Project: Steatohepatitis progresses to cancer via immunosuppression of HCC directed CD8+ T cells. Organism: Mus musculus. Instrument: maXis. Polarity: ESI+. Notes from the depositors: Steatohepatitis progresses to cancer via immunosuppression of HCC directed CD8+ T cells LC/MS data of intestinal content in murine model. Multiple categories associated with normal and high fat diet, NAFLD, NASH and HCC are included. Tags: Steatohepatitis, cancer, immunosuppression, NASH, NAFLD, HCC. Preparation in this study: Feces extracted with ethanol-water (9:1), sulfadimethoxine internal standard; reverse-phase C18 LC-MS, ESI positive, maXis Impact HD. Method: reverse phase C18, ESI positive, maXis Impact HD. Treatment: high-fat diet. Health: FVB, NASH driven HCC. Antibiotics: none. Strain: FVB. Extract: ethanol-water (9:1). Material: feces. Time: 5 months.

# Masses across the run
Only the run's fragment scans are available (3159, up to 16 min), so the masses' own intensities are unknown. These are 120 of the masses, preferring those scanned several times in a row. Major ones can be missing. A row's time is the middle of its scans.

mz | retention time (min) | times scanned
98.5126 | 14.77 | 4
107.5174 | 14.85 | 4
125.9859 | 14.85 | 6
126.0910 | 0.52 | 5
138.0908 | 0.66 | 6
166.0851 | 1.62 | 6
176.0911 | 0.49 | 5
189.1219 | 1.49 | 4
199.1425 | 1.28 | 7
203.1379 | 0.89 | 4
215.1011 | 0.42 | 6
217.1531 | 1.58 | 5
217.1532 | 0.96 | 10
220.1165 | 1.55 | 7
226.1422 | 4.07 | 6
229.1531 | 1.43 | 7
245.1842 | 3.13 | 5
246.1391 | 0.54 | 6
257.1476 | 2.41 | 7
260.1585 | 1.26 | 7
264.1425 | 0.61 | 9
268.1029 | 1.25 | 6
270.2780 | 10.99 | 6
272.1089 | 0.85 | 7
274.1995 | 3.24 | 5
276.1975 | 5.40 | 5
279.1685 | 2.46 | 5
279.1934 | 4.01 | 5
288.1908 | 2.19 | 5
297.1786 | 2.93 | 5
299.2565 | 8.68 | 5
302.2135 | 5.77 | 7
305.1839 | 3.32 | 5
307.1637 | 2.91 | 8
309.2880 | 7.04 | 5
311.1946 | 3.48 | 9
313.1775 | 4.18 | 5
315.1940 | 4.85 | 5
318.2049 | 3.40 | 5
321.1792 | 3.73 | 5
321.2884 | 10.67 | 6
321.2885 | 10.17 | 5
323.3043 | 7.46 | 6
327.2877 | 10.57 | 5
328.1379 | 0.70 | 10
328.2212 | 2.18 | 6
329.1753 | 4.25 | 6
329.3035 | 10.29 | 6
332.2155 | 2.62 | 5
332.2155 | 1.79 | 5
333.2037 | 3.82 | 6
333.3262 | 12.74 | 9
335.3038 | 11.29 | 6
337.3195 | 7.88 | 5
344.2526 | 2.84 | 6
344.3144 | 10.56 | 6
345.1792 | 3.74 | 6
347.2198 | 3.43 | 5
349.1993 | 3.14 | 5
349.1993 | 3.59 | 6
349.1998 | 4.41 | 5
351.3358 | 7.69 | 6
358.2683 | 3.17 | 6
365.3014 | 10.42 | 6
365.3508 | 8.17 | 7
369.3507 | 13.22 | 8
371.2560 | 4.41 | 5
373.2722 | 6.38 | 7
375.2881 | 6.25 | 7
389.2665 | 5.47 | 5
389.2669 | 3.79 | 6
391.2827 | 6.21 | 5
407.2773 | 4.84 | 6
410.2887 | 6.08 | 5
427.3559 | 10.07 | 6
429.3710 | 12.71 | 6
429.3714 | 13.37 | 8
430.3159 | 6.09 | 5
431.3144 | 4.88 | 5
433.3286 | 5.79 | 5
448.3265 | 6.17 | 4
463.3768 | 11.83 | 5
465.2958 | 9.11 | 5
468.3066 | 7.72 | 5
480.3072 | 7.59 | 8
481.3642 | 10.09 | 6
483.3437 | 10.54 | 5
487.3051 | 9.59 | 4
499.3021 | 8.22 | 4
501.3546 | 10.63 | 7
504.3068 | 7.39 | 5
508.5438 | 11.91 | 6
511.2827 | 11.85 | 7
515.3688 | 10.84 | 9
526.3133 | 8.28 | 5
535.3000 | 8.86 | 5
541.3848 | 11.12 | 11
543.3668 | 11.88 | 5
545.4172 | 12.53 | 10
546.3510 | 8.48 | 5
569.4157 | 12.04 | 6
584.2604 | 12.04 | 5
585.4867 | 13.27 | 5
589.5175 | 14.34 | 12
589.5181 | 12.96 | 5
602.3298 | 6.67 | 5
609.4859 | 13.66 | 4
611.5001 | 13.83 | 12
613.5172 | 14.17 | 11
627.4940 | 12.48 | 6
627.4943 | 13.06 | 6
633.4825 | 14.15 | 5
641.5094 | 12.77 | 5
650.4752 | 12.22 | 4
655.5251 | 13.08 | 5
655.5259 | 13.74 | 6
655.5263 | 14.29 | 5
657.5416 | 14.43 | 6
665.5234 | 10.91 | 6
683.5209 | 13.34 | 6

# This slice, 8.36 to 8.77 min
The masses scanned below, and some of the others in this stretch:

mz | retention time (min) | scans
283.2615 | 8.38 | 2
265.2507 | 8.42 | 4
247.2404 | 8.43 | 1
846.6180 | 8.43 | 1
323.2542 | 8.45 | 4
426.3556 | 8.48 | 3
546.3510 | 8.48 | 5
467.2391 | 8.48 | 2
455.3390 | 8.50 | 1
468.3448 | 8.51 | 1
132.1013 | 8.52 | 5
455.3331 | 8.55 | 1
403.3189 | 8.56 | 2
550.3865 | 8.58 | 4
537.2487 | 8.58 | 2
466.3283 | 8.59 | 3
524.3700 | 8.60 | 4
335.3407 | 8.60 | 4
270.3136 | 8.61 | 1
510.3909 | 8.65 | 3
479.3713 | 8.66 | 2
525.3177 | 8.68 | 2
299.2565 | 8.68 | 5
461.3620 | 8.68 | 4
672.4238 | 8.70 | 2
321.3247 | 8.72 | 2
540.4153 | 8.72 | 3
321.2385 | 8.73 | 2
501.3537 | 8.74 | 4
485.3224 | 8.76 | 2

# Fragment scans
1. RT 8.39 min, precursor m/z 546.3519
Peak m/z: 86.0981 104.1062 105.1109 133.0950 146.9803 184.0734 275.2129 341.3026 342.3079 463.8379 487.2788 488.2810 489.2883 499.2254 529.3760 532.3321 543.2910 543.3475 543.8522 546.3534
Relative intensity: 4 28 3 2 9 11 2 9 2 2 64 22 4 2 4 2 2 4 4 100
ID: A weak lead: LPC 18:0, C26H54NO7P, [M+Na]+. (p = 0.52).
Annotated peaks:
  m/z 104.1062 C5H14NO+
  m/z 146.9803 C2H5NaO4P+
  m/z 341.3026 C21H41O3+
  m/z 487.2788 C23H45NaO7P+ (C3H9N lost)
  m/z 546.3534 C26H54NNaO7P+ precursor

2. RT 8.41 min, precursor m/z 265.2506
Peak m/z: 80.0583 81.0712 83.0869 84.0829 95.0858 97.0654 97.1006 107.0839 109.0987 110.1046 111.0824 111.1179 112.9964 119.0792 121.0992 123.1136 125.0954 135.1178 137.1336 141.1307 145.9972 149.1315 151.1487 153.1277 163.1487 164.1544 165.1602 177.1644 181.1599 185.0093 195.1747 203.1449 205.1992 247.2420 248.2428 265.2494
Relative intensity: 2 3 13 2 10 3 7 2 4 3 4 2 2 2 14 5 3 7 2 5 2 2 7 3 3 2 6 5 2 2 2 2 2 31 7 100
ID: The ion is C18H33O+. This scan alone may not settle the call. (p = 0.97).
Annotated peaks:
  m/z 95.0858 C7H11+
  m/z 97.0654 C6H9O+
  m/z 97.1006 C7H13+
  m/z 107.0839 C8H11+
  m/z 125.0954 C8H13O+
  m/z 149.1315 C11H17+
  m/z 151.1487 C11H19+
  m/z 153.1277 C10H17O+
  m/z 163.1487 C12H19+
  m/z 177.1644 C13H21+ (C5H12O lost)
  m/z 195.1747 C13H23O+ (C5H10 lost)
  m/z 247.2420 C18H31+ (H2O lost)
  m/z 265.2494 C18H33O+ precursor

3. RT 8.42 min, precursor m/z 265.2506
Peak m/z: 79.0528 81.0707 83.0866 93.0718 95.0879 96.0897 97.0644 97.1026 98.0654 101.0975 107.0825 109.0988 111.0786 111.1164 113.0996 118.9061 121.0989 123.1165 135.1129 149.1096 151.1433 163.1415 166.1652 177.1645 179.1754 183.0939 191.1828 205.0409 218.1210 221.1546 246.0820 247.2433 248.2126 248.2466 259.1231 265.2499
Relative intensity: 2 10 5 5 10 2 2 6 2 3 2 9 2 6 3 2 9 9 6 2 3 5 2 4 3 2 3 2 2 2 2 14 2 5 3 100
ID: The ion is C18H33O+. This scan alone may not settle the call.

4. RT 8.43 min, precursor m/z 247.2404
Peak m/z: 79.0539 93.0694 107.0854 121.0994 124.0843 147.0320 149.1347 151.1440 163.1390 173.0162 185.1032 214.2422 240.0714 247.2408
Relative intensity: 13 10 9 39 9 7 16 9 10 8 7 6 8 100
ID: Ion formula probably C18H31+.

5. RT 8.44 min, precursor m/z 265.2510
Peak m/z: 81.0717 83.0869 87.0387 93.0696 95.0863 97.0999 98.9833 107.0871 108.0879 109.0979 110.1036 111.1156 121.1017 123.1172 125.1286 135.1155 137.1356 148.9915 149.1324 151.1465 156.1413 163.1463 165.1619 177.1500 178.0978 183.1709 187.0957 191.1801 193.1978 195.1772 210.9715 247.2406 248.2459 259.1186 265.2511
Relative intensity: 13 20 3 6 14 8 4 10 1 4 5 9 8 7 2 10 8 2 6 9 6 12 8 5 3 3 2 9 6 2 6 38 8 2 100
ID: Likely formula C18H34O2 ([M+H-H2O]+, ion C18H33O+). (p = 0.79). Class: Fatty Acyls.
Annotated peaks:
  m/z 93.0696 C7H9+
  m/z 95.0863 C7H11+
  m/z 97.0999 C7H13+
  m/z 111.1156 C8H15+
  m/z 121.1017 C9H13+
  m/z 123.1172 C9H15+
  m/z 135.1155 C10H15+
  m/z 149.1324 C11H17+
  m/z 151.1465 C11H19+
  m/z 163.1463 C12H19+
  m/z 165.1619 C12H21+
  m/z 191.1801 C14H23+ (C4H10O lost)
  m/z 247.2406 C18H31+ (H2O lost)
  m/z 265.2511 C18H33O+ precursor

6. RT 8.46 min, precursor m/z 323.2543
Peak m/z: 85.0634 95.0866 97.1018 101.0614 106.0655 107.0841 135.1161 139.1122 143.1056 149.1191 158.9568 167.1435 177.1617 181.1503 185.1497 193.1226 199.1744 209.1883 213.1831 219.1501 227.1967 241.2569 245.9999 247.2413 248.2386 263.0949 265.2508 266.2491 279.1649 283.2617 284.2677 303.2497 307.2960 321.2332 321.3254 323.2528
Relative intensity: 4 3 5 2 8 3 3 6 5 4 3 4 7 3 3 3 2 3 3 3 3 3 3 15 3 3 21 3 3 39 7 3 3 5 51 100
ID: Fragments with one fitting formula: 106.0655 C7H8N+, 97.1018 C7H13+. No confident formula. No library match.

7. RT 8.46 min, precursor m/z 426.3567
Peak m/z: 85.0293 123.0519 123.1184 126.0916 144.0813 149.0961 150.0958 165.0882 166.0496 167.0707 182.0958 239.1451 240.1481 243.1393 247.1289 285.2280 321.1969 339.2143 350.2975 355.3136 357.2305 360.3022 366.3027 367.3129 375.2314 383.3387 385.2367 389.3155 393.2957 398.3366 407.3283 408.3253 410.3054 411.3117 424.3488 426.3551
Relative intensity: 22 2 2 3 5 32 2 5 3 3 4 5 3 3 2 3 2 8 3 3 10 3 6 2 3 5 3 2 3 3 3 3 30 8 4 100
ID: The ion is C25H48NO4+. This scan alone may not settle the call.

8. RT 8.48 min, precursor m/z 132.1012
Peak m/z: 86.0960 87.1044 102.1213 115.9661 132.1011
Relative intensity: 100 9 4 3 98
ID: [M+H]+ of C6H13NO2; a weak lead is Leucine, CC(C)CC(N)C(=O)O or something close to it. (p = 0.60).
Annotated peaks:
  m/z 86.0960 C5H12N+ (CH2O2 lost)
  m/z 132.1011 C6H14NO2+ precursor

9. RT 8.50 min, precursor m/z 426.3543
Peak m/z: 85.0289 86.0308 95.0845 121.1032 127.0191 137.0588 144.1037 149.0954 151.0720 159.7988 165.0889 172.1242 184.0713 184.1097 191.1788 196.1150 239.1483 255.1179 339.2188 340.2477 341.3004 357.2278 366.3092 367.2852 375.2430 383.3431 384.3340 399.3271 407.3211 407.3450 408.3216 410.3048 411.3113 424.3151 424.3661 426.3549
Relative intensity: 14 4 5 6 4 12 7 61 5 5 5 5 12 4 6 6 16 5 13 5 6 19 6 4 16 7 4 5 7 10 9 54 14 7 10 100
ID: Ion formula probably C25H48NO4+. This scan alone may not settle the call.

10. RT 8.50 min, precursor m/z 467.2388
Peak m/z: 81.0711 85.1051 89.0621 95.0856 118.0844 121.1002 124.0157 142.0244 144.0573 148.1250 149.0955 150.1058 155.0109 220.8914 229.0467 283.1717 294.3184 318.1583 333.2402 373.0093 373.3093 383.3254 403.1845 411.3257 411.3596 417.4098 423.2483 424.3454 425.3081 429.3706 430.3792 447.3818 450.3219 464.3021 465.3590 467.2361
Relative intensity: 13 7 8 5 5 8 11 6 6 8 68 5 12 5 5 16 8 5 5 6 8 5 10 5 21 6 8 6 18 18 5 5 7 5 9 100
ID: Neutral losses: CO2 to 423.2483. Fragments with one fitting formula: 118.0844 C5H12NO2+, 95.0856 C7H11+. No confident formula. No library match.

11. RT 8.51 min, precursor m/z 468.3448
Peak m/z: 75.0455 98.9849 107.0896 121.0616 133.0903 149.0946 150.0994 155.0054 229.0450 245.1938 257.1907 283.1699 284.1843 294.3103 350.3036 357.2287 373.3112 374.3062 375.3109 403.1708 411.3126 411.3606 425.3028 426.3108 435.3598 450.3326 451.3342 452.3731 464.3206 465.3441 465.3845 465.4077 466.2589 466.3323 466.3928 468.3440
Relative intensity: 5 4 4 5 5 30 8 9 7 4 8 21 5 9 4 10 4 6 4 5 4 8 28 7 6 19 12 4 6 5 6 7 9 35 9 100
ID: Ion formula probably C30H46NO3+.

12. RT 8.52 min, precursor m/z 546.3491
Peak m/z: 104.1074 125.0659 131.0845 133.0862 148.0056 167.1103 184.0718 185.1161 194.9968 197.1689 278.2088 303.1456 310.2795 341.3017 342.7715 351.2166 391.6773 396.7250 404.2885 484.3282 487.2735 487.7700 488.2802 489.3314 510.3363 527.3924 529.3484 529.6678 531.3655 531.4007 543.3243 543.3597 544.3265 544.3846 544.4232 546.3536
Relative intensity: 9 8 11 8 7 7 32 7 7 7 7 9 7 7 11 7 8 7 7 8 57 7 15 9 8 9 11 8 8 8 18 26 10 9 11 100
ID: A weak lead: LPC 18:0 or its isomer PC O-18:0, C26H54NO7P, [M+Na]+.

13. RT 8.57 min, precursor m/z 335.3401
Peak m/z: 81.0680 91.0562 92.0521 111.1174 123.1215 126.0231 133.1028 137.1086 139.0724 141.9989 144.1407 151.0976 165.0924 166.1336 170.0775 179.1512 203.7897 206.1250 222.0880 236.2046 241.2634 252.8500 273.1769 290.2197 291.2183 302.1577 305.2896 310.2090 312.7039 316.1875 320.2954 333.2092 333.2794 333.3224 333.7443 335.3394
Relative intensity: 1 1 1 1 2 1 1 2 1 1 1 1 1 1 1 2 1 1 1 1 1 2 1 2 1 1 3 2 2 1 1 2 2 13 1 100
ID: Ion formula probably C22H43N2+. This scan alone may not settle the call.

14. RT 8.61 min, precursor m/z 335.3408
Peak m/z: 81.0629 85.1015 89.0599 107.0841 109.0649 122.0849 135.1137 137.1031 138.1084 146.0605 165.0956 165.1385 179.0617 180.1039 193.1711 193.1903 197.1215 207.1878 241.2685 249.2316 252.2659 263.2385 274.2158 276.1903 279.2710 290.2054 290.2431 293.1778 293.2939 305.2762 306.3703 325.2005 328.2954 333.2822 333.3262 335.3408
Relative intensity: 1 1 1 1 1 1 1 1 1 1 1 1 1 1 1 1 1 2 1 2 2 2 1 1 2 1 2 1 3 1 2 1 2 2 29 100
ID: Ion formula probably C22H43N2+.

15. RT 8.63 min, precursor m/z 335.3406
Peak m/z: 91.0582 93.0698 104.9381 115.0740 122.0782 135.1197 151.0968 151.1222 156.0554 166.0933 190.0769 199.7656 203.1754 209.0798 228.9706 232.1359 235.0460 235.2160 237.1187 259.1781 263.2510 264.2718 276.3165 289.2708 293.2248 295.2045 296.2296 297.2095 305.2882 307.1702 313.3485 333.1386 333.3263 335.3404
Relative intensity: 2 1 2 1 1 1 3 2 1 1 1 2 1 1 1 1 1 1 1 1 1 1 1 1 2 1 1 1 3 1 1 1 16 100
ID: Ion formula probably C22H43N2+. This scan alone may not settle the call.

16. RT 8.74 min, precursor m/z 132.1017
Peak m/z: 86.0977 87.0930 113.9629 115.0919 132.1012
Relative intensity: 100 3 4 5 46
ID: Ion formula probably C6H14NO2+. This scan alone may not settle the call.

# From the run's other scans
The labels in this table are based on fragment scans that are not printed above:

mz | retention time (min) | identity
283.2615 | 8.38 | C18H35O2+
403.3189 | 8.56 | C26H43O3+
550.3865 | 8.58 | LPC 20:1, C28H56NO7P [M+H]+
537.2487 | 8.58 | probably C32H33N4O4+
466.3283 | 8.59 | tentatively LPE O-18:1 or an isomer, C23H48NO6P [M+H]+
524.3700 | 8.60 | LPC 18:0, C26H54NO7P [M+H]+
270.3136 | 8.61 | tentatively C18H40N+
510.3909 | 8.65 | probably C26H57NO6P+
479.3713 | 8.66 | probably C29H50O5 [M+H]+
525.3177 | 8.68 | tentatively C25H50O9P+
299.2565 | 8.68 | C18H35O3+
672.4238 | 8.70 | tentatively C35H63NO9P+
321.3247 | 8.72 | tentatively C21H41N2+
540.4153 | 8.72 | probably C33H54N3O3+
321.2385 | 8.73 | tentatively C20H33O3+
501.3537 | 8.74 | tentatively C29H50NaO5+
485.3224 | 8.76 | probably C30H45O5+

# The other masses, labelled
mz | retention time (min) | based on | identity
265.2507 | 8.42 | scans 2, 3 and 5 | probably C18H34O2 [M+H-H2O]+
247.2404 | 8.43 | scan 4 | tentatively C18H31+
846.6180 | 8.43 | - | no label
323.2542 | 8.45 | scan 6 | no label
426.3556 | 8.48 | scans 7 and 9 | probably C25H48NO4+
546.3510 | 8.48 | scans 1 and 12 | tentatively LPC 18:0, C26H54NO7P [M+Na]+
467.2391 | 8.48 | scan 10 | no label
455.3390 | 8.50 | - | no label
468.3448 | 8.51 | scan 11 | tentatively C30H46NO3+
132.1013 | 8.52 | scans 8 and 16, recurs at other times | tentatively Leucine or an isomer, C6H13NO2 [M+H]+ (perhaps background, or a peak's tail)
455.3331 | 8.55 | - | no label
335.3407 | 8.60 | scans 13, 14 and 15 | tentatively C22H43N2+
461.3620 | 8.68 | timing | probably [M+H-H2O]+ of the molecule that gives 479.3713 (C29H50O5)

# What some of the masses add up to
- At 8.66 min, 2 masses probably come from one molecule, C29H50O5: 479.3713 [M+H]+ and 461.3620 [M+H-H2O]+.